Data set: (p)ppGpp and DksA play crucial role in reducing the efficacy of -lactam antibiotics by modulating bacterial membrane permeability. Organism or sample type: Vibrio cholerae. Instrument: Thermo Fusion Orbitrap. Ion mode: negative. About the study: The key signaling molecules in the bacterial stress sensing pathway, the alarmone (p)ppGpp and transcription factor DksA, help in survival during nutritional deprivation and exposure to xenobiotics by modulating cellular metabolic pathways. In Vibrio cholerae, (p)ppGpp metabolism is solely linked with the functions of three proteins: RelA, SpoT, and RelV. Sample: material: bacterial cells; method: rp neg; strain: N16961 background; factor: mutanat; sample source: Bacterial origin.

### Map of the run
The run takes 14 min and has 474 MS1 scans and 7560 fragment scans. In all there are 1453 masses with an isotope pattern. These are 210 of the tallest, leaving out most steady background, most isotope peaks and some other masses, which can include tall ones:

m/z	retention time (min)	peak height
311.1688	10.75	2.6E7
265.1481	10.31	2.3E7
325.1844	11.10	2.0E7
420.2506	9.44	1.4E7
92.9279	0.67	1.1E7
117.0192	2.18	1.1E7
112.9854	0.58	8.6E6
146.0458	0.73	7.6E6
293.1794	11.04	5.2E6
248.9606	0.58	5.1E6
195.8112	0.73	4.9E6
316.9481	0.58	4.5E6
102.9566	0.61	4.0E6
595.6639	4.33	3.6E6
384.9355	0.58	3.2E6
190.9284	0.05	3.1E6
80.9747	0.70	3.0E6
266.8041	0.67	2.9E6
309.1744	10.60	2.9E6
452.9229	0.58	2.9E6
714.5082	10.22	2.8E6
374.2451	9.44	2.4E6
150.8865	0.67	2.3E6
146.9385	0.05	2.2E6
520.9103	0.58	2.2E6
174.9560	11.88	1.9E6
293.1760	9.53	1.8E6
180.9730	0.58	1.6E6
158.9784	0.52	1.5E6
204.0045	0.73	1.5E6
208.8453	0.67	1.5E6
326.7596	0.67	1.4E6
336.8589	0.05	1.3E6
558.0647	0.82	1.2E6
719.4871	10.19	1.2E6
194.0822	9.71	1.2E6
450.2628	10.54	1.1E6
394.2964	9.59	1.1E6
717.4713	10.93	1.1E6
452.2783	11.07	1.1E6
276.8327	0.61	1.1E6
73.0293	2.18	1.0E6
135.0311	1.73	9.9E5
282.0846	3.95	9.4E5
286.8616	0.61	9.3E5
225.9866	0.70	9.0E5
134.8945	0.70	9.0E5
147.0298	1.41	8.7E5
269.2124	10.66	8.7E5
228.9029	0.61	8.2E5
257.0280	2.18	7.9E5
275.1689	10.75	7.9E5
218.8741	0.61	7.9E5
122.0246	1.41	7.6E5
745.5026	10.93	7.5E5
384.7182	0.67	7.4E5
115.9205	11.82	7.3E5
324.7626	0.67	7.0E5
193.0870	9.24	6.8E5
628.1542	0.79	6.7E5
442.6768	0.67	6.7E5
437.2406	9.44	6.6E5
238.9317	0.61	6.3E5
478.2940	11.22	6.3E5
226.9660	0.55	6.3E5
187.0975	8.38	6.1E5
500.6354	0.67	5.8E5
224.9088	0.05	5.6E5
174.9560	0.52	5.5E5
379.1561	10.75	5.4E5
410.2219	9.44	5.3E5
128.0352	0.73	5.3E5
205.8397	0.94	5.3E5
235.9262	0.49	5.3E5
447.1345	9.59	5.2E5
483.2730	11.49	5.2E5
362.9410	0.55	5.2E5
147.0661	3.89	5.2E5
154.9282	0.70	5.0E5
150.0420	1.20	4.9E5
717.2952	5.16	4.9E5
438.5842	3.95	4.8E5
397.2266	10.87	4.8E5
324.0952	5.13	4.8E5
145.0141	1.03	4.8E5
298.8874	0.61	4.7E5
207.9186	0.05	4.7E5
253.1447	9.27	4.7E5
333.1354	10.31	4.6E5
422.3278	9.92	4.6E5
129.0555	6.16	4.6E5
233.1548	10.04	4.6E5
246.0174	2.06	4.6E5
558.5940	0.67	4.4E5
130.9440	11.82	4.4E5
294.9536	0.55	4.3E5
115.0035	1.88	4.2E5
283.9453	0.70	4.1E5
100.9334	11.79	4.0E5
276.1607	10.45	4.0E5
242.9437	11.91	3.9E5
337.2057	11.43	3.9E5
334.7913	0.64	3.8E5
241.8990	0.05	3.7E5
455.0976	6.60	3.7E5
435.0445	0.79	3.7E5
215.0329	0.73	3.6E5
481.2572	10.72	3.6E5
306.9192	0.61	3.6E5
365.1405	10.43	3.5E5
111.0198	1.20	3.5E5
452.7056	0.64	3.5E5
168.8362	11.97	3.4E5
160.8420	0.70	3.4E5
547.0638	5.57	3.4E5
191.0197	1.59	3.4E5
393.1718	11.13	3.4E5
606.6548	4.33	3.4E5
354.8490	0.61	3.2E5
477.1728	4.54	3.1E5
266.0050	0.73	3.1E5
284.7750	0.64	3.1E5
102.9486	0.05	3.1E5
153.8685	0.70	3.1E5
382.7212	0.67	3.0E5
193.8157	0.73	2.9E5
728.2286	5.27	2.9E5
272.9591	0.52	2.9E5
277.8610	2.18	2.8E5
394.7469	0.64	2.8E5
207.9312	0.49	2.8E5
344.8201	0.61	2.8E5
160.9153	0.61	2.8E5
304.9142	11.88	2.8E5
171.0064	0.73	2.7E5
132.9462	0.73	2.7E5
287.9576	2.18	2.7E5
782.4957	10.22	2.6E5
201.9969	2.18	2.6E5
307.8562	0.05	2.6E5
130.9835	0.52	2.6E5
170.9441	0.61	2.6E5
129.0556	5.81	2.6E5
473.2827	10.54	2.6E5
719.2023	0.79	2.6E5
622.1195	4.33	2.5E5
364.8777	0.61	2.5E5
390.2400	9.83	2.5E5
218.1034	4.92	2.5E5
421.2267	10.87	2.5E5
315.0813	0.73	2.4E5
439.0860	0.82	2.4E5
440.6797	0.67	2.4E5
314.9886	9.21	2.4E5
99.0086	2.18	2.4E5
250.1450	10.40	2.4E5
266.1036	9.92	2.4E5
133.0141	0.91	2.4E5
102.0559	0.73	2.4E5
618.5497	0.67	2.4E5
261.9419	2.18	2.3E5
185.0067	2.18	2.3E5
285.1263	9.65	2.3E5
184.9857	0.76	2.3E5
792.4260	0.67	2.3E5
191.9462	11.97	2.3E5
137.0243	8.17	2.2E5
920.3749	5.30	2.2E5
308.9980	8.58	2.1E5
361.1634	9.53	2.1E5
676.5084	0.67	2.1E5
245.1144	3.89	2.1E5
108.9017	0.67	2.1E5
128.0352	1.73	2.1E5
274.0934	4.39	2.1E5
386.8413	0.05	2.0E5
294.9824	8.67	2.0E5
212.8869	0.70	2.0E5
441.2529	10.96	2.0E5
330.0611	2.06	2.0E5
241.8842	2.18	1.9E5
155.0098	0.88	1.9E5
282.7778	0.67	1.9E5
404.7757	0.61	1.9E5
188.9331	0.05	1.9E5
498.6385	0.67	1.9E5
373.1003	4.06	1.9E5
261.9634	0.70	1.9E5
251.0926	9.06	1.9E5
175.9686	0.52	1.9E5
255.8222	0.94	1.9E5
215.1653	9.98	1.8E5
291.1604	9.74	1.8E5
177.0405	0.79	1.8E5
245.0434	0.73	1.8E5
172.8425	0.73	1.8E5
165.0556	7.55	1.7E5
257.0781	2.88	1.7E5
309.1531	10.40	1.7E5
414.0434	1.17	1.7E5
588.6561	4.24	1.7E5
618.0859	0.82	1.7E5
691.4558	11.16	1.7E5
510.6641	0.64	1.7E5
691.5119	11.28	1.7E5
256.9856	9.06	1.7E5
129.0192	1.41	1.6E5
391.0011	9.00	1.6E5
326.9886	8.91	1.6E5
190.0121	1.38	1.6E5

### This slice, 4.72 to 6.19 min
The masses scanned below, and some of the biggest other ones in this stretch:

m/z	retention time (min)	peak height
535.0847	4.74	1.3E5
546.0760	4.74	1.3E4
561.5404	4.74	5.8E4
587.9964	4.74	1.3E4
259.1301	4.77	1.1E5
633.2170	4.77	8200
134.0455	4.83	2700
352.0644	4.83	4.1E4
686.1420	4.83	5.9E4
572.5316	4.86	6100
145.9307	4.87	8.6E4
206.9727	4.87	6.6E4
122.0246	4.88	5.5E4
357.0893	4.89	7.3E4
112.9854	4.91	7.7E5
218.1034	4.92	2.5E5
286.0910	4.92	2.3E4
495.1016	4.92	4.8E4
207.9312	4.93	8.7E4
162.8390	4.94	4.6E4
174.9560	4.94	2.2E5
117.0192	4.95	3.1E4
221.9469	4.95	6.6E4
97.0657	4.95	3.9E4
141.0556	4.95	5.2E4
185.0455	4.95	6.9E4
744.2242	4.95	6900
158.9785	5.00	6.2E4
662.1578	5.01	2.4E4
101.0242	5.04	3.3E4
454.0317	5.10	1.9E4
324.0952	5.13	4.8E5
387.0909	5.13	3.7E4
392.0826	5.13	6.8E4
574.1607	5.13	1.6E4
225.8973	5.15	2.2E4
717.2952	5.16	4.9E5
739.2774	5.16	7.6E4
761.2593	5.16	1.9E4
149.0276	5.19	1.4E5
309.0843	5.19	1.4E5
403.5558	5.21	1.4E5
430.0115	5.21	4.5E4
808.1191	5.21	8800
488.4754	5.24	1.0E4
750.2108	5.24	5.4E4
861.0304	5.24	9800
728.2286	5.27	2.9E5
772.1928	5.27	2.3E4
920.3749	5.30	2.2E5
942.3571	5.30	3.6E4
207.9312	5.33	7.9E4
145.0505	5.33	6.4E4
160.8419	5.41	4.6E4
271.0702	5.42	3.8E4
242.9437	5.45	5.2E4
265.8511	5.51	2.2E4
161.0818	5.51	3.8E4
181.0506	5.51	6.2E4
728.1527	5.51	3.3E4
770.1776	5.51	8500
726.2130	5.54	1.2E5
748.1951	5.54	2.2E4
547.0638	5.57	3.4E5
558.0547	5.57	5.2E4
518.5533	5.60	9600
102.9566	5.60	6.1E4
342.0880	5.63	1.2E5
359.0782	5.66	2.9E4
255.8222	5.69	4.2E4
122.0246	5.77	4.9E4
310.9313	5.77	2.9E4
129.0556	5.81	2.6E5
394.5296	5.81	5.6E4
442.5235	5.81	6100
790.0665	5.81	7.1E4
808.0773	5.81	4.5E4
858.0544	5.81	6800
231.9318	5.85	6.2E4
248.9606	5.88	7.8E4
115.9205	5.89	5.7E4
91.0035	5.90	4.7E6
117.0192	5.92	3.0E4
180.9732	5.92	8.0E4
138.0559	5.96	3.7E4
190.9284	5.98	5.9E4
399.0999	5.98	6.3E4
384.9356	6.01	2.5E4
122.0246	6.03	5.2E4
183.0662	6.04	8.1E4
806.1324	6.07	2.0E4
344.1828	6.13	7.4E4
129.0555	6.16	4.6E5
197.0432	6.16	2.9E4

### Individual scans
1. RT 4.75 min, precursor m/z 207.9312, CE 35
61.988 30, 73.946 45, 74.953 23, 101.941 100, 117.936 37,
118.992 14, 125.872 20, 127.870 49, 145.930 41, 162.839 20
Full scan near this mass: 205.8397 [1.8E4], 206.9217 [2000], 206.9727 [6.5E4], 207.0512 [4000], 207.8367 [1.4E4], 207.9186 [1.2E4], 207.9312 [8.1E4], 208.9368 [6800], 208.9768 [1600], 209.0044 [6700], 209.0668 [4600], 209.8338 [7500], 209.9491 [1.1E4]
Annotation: Likely inorganic or metal-containing ion.

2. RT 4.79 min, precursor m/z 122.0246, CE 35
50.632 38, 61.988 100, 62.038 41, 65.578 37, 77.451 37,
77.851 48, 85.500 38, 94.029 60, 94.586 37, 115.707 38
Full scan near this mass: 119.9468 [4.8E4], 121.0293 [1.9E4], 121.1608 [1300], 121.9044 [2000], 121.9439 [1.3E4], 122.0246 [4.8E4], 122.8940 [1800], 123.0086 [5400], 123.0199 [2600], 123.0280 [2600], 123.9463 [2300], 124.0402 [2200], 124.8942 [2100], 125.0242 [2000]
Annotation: The ion is C6H4NO2-. Much of the strong signal is not assigned to this ion.

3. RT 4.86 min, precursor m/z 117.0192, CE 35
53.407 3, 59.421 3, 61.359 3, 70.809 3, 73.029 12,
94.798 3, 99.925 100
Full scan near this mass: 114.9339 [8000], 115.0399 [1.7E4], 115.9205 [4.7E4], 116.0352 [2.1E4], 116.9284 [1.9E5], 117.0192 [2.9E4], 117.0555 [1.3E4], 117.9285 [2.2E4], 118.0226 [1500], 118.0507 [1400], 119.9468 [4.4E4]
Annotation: The ion is C4H5O4-. Much of the strong signal is not assigned to this ion. The spectrum may be mixed.

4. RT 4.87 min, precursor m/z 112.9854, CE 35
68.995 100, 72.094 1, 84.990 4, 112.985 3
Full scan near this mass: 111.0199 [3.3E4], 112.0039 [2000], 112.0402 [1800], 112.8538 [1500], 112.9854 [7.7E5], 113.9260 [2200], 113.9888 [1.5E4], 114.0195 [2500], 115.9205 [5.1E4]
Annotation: Tentatively Trifluoroacetic acid, O=C(O)C(F)(F)F (C2HF3O2, [M-H]-).
Candidates for C2HF3O2 [M-H]-, with the chance of each: Trifluoroacetic acid, O=C(O)C(F)(F)F 0.51; other 0.49
Assigned peaks: 112.985: precursor; 84.990: CF3O- (CO lost); 68.995: CF3- (CO2 lost)

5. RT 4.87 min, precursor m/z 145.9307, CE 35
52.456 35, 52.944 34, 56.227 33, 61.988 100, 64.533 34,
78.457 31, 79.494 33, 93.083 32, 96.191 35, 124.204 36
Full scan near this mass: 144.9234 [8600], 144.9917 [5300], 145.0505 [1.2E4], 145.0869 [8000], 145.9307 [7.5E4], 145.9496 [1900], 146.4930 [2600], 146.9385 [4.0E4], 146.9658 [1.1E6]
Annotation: Likely inorganic or metal-containing ion. This scan alone may not settle the call.

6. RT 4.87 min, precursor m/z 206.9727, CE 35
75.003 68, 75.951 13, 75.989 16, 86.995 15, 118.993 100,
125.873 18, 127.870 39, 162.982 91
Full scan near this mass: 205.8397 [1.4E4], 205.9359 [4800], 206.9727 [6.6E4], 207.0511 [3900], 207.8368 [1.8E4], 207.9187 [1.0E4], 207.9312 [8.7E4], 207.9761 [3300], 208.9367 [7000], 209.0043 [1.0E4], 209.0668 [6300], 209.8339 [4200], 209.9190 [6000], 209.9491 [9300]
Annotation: Likely inorganic or metal-containing ion. This scan alone may not settle the call.

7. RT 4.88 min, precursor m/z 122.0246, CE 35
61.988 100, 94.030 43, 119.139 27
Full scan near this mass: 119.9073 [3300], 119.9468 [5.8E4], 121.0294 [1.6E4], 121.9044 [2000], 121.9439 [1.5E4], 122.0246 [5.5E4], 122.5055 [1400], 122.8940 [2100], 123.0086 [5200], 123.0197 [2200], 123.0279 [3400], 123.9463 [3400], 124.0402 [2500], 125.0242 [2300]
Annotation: The ion is C6H4NO2-. This scan alone may not settle the call. Much of the strong signal is not assigned to this ion.

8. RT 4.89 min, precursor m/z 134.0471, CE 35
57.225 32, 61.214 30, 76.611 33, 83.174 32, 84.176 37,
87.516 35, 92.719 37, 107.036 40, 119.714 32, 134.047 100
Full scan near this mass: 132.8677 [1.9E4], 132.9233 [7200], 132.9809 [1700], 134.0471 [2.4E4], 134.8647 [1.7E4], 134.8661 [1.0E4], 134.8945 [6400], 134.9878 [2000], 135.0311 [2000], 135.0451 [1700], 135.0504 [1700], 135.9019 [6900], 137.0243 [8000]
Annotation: Best ion formula, uncertain: C5H4N5-. This scan alone may not settle the call. Much of the strong signal is not assigned to this ion.

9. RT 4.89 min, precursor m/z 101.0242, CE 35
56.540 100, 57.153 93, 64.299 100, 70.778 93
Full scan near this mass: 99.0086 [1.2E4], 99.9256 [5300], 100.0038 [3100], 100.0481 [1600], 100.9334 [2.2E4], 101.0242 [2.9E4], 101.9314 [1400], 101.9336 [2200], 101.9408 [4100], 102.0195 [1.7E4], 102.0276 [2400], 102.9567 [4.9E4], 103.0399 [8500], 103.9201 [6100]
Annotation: Best ion formula, uncertain: C4H5O3-. Possibly formed in the source. Much of the strong signal is not assigned to this ion.

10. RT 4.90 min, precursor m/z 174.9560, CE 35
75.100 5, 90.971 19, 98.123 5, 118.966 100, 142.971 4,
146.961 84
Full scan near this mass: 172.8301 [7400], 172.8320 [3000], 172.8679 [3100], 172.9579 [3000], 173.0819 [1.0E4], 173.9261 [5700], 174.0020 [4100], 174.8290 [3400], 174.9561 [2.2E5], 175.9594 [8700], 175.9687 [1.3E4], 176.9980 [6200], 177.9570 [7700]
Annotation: Reads as calcium adduct ion (CaC3H3O6-).

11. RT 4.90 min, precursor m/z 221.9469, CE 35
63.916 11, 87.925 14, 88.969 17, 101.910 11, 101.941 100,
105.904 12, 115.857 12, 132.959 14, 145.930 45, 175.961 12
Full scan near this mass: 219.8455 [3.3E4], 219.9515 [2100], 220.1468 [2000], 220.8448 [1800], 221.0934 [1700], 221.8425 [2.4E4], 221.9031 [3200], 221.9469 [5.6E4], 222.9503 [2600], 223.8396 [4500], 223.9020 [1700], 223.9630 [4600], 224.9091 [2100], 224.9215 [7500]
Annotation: Likely inorganic or metal-containing ion.

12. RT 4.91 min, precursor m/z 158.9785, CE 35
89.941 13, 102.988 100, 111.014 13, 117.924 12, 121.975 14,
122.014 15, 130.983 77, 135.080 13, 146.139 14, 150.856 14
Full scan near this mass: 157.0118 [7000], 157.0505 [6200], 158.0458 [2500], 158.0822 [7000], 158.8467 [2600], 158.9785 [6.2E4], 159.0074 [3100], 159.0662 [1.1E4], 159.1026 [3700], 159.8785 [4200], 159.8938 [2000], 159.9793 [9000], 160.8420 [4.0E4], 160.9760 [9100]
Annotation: Reads as magnesium adduct ion (MgC3H3O6-). This scan alone may not settle the call.

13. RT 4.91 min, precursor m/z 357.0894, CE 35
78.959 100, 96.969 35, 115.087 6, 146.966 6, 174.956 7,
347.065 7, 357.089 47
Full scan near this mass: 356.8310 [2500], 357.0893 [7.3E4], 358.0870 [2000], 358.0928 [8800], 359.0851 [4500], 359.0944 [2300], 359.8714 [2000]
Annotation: Likely Phosphopantetheine, CC(C)(COP(=O)(O)O)C(O)C(=O)NCCC(=O)NCCS (C11H23N2O7PS, [M-H]-). Likely class: Organic phosphoric acids and derivatives.
Candidates for C11H23N2O7PS [M-H]-, with the chance of each: Phosphopantetheine, CC(C)(COP(=O)(O)O)C(O)C(=O)NCCC(=O)NCCS 0.79; other 0.21
Assigned peaks: 357.089: precursor; 174.956: C3N2O5P-; 115.087: C5H11N2O-; 96.969: H2O4P- dihydrogen phosphate; 78.959: O3P- metaphosphate

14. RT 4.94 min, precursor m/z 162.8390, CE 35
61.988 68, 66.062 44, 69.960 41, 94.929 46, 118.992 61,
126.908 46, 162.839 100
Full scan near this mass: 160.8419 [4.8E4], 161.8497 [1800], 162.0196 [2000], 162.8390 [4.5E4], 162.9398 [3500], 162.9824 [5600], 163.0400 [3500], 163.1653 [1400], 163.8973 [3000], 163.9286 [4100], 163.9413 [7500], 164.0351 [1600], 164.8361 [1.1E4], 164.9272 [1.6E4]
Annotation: Likely inorganic or metal-containing ion.

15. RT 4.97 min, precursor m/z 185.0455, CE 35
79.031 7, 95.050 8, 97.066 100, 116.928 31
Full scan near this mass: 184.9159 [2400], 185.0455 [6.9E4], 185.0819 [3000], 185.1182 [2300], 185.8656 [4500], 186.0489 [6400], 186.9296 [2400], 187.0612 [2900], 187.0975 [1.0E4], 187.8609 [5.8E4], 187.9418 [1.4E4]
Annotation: C8H9O5-; most likely C8H10O5 as [M-H]-. No structure assigned.
Assigned peaks: 97.066: C6H9O- (C2O4 lost); 95.050: C6H7O- (C2H2O4 lost)

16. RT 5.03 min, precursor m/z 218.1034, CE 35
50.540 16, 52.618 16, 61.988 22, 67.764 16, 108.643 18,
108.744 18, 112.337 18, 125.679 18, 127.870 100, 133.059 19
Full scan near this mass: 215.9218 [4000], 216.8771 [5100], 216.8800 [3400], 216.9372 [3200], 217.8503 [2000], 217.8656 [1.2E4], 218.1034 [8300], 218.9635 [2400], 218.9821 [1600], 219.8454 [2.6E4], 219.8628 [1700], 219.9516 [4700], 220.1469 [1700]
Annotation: Best ion formula, uncertain: C9H16NO5-. Much of the strong signal is not assigned to this ion. The spectrum may be mixed.

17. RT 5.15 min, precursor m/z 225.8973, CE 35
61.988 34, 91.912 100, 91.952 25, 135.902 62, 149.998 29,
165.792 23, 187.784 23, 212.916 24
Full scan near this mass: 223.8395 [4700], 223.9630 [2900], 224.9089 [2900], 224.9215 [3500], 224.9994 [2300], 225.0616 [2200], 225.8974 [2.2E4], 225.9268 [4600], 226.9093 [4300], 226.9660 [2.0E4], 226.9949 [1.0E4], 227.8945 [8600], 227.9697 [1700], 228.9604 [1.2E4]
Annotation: Likely inorganic or metal-containing ion. This scan alone may not settle the call.

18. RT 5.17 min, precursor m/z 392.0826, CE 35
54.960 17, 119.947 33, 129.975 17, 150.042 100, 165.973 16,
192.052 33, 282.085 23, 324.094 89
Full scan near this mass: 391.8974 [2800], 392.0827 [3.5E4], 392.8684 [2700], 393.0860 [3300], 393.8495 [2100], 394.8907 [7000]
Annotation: C13H15N5NaO8-; most likely C12H15N5O6 as [M-H+HCOONa]-. No structure assigned. Another ion of the same compound would help confirm this.
Assigned peaks: 324.094: C12H14N5O6- (CHNaO2 lost); 282.085: C10H12N5O5- (C3H3NaO3 lost); 192.052: C7H6N5O2-; 150.042: C5H4N5O-; 129.975: CHNNaO5-

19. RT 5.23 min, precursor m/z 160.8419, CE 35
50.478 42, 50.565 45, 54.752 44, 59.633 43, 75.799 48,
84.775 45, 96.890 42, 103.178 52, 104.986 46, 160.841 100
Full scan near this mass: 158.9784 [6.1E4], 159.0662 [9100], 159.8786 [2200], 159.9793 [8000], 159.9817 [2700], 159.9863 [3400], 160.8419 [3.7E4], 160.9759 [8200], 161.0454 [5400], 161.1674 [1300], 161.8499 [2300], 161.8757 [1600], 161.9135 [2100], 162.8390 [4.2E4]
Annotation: Likely inorganic or metal-containing ion. This scan alone may not settle the call.

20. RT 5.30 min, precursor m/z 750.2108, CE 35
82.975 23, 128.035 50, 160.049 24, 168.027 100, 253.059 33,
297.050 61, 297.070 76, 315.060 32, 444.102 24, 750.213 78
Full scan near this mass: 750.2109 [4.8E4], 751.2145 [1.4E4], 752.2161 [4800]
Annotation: C30H33N9NaO13-; most likely C30H35N9O13 as [M+Na-2H]-. No structure assigned. Likely class: Carboxylic acids and derivatives. Another ion of the same compound would help confirm this.
Assigned peaks: 750.213: precursor; 160.049: C6H7N3NaO-; 128.035: C5H6NO3-; 82.975: CNaO3-

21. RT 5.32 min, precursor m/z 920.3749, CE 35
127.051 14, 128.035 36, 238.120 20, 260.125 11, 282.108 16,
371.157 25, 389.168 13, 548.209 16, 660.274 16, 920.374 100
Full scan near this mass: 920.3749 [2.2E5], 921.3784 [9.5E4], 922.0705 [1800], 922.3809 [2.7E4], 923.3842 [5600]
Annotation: Best ion formula, uncertain: C37H58N7O20-.
Assigned peaks: 920.374: precursor; 389.168: C15H25N4O8-; 371.157: C15H23N4O7-; 282.108: C12H16N3O5-; 260.125: C10H18N3O5-; 238.120: C11H16N3O3-; 128.035: C5H6NO3-; 127.051: C5H7N2O2-

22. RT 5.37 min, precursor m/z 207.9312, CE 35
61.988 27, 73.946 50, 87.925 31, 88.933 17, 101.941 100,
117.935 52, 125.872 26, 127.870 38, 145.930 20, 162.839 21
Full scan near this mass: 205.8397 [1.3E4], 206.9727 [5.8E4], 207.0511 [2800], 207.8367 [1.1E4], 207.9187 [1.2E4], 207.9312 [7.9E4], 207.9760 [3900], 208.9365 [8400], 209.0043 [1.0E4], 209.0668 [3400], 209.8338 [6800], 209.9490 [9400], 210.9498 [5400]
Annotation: Likely inorganic or metal-containing ion.

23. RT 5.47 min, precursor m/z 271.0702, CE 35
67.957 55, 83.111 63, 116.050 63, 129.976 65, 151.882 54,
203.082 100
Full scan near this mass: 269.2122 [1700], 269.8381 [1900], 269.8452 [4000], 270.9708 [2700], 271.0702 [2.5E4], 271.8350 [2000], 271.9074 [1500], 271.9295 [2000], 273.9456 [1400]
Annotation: Best ion formula, uncertain: C12H12N2NaO4-. Another ion of the same compound would help confirm this. Much of the strong signal is not assigned to this ion.

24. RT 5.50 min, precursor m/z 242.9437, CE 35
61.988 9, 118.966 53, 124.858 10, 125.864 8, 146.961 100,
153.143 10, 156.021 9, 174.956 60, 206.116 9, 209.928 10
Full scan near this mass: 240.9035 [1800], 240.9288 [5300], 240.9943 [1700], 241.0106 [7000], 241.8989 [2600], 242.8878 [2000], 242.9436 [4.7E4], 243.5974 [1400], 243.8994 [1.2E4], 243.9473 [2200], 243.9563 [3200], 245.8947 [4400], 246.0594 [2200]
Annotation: Likely inorganic or metal-containing ion. This scan alone may not settle the call.

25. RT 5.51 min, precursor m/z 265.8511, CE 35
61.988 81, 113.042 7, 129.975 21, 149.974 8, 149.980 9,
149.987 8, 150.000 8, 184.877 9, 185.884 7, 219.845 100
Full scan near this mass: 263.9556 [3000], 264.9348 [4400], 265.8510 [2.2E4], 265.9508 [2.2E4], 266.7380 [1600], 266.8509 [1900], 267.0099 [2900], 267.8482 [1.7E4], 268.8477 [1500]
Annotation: Likely inorganic or metal-containing ion. This scan alone may not settle the call. The spectrum may be mixed.

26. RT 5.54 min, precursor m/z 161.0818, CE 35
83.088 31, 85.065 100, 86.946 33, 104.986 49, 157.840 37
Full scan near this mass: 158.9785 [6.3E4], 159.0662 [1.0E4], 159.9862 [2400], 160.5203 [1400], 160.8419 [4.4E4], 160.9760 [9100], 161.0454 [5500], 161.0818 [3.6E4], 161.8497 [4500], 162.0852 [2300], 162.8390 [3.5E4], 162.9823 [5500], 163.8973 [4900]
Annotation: Best ion formula, uncertain: C7H13O4-. The spectrum may be mixed.

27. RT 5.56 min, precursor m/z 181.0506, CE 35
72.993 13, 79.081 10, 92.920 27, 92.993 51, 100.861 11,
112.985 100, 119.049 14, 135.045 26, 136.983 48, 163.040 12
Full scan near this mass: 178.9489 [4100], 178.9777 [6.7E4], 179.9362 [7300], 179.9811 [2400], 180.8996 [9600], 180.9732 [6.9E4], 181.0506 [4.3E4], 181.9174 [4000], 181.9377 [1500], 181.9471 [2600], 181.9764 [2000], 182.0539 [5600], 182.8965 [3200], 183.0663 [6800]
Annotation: The ion is C9H9O4-. Much of the strong signal is not assigned to this ion. The spectrum may be mixed.

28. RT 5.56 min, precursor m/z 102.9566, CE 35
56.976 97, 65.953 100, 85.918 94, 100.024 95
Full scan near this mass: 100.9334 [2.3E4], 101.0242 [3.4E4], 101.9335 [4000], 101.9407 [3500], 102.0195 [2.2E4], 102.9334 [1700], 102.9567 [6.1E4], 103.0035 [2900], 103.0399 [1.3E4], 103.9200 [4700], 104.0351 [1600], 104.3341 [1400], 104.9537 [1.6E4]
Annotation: Likely inorganic or metal-containing ion.

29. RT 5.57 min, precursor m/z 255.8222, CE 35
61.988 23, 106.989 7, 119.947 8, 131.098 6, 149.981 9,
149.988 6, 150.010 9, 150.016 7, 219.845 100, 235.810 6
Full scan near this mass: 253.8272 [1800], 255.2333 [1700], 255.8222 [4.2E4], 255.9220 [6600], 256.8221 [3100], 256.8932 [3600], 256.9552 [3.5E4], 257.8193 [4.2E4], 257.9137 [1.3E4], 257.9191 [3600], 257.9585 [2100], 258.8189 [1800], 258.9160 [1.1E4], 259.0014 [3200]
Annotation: Likely inorganic or metal-containing ion. This scan alone may not settle the call.

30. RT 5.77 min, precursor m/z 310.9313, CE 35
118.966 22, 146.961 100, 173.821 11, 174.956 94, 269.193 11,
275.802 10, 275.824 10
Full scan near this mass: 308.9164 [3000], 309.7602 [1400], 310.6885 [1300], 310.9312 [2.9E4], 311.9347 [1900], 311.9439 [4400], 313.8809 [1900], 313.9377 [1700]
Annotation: Likely inorganic or metal-containing ion.

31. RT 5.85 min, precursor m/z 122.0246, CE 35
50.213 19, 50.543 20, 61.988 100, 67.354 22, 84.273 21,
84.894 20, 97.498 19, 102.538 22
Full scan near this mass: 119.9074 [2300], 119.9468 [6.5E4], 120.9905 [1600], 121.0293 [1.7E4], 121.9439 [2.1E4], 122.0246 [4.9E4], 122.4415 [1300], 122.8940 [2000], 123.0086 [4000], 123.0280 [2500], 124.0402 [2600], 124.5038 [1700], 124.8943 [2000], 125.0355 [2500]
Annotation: Best ion formula, uncertain: C6H4NO2-. This scan alone may not settle the call. Much of the strong signal is not assigned to this ion.

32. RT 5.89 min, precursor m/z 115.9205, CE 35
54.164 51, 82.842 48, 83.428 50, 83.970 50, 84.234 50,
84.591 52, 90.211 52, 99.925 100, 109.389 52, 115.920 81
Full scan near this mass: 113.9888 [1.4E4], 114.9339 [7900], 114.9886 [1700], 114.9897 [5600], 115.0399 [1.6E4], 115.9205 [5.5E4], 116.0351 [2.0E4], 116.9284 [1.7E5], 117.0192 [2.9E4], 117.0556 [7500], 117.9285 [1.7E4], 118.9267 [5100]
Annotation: Likely inorganic or metal-containing ion. This scan alone may not settle the call.

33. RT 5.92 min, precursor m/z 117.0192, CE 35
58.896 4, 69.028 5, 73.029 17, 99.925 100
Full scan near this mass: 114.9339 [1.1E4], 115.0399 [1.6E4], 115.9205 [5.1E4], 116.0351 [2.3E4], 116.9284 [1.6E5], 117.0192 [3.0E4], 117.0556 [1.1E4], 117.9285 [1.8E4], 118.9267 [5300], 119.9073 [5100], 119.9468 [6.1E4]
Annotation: Likely inorganic or metal-containing ion. The spectrum may be mixed.

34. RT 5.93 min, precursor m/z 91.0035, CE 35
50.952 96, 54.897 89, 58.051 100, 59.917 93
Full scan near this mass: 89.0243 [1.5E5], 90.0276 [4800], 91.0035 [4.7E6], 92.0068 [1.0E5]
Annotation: Likely inorganic or metal-containing ion.

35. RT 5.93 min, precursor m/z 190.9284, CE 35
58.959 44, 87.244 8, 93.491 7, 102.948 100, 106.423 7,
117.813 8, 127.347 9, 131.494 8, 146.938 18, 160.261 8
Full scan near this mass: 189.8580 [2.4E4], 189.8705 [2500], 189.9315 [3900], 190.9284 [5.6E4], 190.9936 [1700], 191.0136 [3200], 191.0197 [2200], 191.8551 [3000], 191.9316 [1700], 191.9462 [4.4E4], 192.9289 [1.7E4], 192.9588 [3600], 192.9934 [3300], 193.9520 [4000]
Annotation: Likely inorganic or metal-containing ion.

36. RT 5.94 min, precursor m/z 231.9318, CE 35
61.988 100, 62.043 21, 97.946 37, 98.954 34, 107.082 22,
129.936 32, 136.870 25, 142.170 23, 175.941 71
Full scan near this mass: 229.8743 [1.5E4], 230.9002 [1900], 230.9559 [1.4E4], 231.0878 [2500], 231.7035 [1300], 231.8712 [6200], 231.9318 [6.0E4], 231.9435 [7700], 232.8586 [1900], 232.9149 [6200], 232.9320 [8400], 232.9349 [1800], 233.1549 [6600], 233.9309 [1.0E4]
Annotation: Likely inorganic or metal-containing ion.

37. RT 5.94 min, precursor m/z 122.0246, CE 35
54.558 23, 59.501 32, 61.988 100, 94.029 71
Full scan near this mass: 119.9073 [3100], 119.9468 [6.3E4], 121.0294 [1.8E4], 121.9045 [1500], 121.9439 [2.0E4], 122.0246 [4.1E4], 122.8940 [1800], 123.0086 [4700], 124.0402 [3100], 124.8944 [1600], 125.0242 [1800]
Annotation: Best ion formula, uncertain: C6H4NO2-. Much of the strong signal is not assigned to this ion.

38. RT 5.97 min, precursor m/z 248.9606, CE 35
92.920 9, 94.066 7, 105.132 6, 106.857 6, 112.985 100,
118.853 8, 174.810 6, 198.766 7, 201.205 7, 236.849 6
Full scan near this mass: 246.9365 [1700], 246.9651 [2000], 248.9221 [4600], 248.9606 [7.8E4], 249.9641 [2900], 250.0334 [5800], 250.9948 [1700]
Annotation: Likely inorganic or metal-containing ion.

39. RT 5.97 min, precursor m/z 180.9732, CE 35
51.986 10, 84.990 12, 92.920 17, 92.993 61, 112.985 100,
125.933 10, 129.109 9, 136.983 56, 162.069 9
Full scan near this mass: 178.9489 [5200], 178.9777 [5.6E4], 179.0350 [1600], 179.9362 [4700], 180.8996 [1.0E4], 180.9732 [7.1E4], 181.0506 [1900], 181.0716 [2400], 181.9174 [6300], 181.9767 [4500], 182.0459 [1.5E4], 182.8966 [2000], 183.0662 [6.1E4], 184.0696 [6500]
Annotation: Likely inorganic or metal-containing ion.

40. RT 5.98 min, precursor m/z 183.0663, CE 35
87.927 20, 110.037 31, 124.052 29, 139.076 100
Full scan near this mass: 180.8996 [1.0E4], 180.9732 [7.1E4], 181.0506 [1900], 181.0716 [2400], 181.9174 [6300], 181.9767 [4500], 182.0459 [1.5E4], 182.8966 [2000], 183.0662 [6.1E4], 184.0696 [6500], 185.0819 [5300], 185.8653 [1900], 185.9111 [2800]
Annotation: C9H11O4-; most likely C9H12O4 as [M-H]-. No structure assigned.
Assigned peaks: 139.076: C8H11O2- (CO2 lost); 124.052: C7H8O2-•; 110.037: C6H6O2-•

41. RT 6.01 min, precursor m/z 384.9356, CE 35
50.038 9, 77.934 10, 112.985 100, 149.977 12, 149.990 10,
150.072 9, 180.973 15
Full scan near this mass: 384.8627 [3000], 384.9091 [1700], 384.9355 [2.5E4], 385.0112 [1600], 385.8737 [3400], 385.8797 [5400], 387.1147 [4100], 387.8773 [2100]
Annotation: Reads as salt cluster ion (C6O6F9Na2-).

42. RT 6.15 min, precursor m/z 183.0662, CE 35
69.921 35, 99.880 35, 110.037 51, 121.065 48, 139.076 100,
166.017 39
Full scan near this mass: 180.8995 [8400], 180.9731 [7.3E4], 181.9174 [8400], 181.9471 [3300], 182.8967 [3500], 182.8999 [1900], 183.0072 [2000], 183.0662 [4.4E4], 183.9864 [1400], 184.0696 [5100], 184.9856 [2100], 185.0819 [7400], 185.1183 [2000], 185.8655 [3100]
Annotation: C9H11O4-; most likely C9H12O4 as [M-H]-. No structure assigned.
Assigned peaks: 139.076: C8H11O2- (CO2 lost); 121.065: C8H9O- (CH2O3 lost); 110.037: C6H6O2-•

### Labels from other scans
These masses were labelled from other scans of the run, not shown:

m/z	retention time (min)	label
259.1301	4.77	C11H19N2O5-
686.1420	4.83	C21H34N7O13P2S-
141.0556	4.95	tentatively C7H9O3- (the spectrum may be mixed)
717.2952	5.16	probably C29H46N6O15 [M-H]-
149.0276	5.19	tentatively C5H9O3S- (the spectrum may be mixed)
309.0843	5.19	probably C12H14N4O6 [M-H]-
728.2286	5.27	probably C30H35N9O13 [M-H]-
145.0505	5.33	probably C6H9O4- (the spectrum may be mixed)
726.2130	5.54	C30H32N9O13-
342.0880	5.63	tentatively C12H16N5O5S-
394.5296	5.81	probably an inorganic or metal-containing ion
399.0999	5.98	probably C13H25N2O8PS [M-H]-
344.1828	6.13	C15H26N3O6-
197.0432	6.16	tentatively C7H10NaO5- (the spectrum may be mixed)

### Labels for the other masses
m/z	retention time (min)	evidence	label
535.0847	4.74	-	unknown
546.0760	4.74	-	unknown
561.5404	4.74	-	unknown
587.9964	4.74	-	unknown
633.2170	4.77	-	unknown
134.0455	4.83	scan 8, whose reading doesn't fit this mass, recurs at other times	unknown (perhaps background, or a peak's tail)
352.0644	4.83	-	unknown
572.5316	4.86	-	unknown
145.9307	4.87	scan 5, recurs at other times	probably an inorganic or metal-containing ion (perhaps background, or a peak's tail)
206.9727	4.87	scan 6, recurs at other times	probably an inorganic or metal-containing ion (perhaps background, or a peak's tail)
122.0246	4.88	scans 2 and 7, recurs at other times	probably C6H4NO2- (the spectrum may be mixed) (perhaps background, or a peak's tail)
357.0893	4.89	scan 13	likely Phosphopantetheine, C11H23N2O7PS [M-H]-
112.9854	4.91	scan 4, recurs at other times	tentatively Trifluoroacetic acid, C2HF3O2 [M-H]-, usually a lab contaminant (perhaps background, or a peak's tail)
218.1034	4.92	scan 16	tentatively C9H16NO5- (the spectrum may be mixed)
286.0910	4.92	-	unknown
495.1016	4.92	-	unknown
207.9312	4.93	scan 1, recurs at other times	probably an inorganic or metal-containing ion (perhaps background, or a peak's tail)
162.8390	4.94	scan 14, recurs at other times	probably an inorganic or metal-containing ion (perhaps background, or a peak's tail)
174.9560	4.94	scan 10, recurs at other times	probably a calcium adduct ion (perhaps background, or a peak's tail)
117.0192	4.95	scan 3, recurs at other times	probably C4H5O4- (the spectrum may be mixed) (perhaps background, or a peak's tail)
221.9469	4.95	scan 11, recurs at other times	probably an inorganic or metal-containing ion (perhaps background, or a peak's tail)
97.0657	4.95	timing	probably an in-source fragment of the molecule that gives 185.0455 (C8H10O5)
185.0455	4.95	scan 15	probably C8H10O5 [M-H]-
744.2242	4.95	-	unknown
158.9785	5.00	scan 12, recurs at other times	probably a magnesium adduct ion (perhaps background, or a peak's tail)
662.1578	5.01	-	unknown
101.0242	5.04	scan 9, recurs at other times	tentatively C4H5O3- (the spectrum may be mixed) (perhaps background, or a peak's tail)
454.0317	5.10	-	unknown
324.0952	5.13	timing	probably [M-H]- of the molecule that gives 392.0826 (C12H15N5O6)
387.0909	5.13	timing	probably [M+NO3]- of the molecule that gives 392.0826 (C12H15N5O6)
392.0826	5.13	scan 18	probably C12H15N5O6 [M-H+HCOONa]-
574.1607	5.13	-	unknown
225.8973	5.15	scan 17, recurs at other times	probably an inorganic or metal-containing ion (perhaps background, or a peak's tail)
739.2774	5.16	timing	probably [M+Na-2H]- of the molecule that gives 717.2952 (C29H46N6O15)
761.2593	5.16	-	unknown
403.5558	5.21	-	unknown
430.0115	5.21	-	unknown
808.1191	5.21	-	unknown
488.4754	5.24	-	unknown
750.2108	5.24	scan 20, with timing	probably [M+Na-2H]- of the molecule that gives 728.2286 (C30H35N9O13)
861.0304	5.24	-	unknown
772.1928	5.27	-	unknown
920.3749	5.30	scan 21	tentatively C37H58N7O20-
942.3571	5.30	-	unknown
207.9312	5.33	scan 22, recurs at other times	probably an inorganic or metal-containing ion (perhaps background, or a peak's tail)
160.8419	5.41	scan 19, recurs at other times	probably an inorganic or metal-containing ion (perhaps background, or a peak's tail)
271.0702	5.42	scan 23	tentatively C12H12N2NaO4- (the spectrum may be mixed)
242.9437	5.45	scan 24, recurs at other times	probably an inorganic or metal-containing ion (perhaps background, or a peak's tail)
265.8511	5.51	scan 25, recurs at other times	probably an inorganic or metal-containing ion (perhaps background, or a peak's tail)
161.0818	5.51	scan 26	tentatively C7H13O4- (the spectrum may be mixed)
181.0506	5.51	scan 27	probably C9H9O4- (the spectrum may be mixed)
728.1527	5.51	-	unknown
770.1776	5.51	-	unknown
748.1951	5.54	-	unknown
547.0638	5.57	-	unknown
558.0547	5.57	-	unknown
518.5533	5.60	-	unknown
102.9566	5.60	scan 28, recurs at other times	probably an inorganic or metal-containing ion (perhaps background, or a peak's tail)
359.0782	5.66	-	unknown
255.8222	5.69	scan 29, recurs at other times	probably an inorganic or metal-containing ion (perhaps background, or a peak's tail)
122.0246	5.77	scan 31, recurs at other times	tentatively C6H4NO2- (the spectrum may be mixed) (perhaps background, or a peak's tail)
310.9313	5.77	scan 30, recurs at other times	probably an inorganic or metal-containing ion (perhaps background, or a peak's tail)
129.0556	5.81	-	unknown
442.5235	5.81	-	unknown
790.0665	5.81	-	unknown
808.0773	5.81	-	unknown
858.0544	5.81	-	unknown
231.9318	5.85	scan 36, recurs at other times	probably an inorganic or metal-containing ion (perhaps background, or a peak's tail)
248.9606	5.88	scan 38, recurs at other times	probably an inorganic or metal-containing ion (perhaps background, or a peak's tail)
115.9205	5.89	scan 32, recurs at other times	probably an inorganic or metal-containing ion (perhaps background, or a peak's tail)
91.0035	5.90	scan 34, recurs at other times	probably an inorganic or metal-containing ion (perhaps background, or a peak's tail)
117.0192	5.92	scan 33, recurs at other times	probably an inorganic or metal-containing ion (perhaps background, or a peak's tail)
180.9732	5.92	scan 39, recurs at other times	probably an inorganic or metal-containing ion (perhaps background, or a peak's tail)
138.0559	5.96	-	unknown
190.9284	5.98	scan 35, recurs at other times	probably an inorganic or metal-containing ion (perhaps background, or a peak's tail)
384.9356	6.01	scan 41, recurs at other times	probably a salt cluster ion (perhaps background, or a peak's tail)
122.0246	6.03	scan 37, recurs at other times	tentatively C6H4NO2- (the spectrum may be mixed) (perhaps background, or a peak's tail)
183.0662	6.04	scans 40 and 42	probably C9H12O4 [M-H]-
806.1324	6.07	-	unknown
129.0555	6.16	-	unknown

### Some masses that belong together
- At 4.95 min, 2 masses probably come from one molecule, C8H10O5: 185.0455 [M-H]- and 97.0657 fragment.
- At 5.13 min, 3 masses probably come from one molecule, C12H15N5O6: 392.0826 [M-H+HCOONa]-, 324.0952 [M-H]- and 387.0909 [M+NO3]-.
- At 5.16 min, 2 masses probably come from one molecule, C29H46N6O15: 717.2952 [M-H]- and 739.2774 [M+Na-2H]-.
- At 5.27 min, 2 masses probably come from one molecule, C30H35N9O13: 728.2286 [M-H]- and 750.2108 [M+Na-2H]-.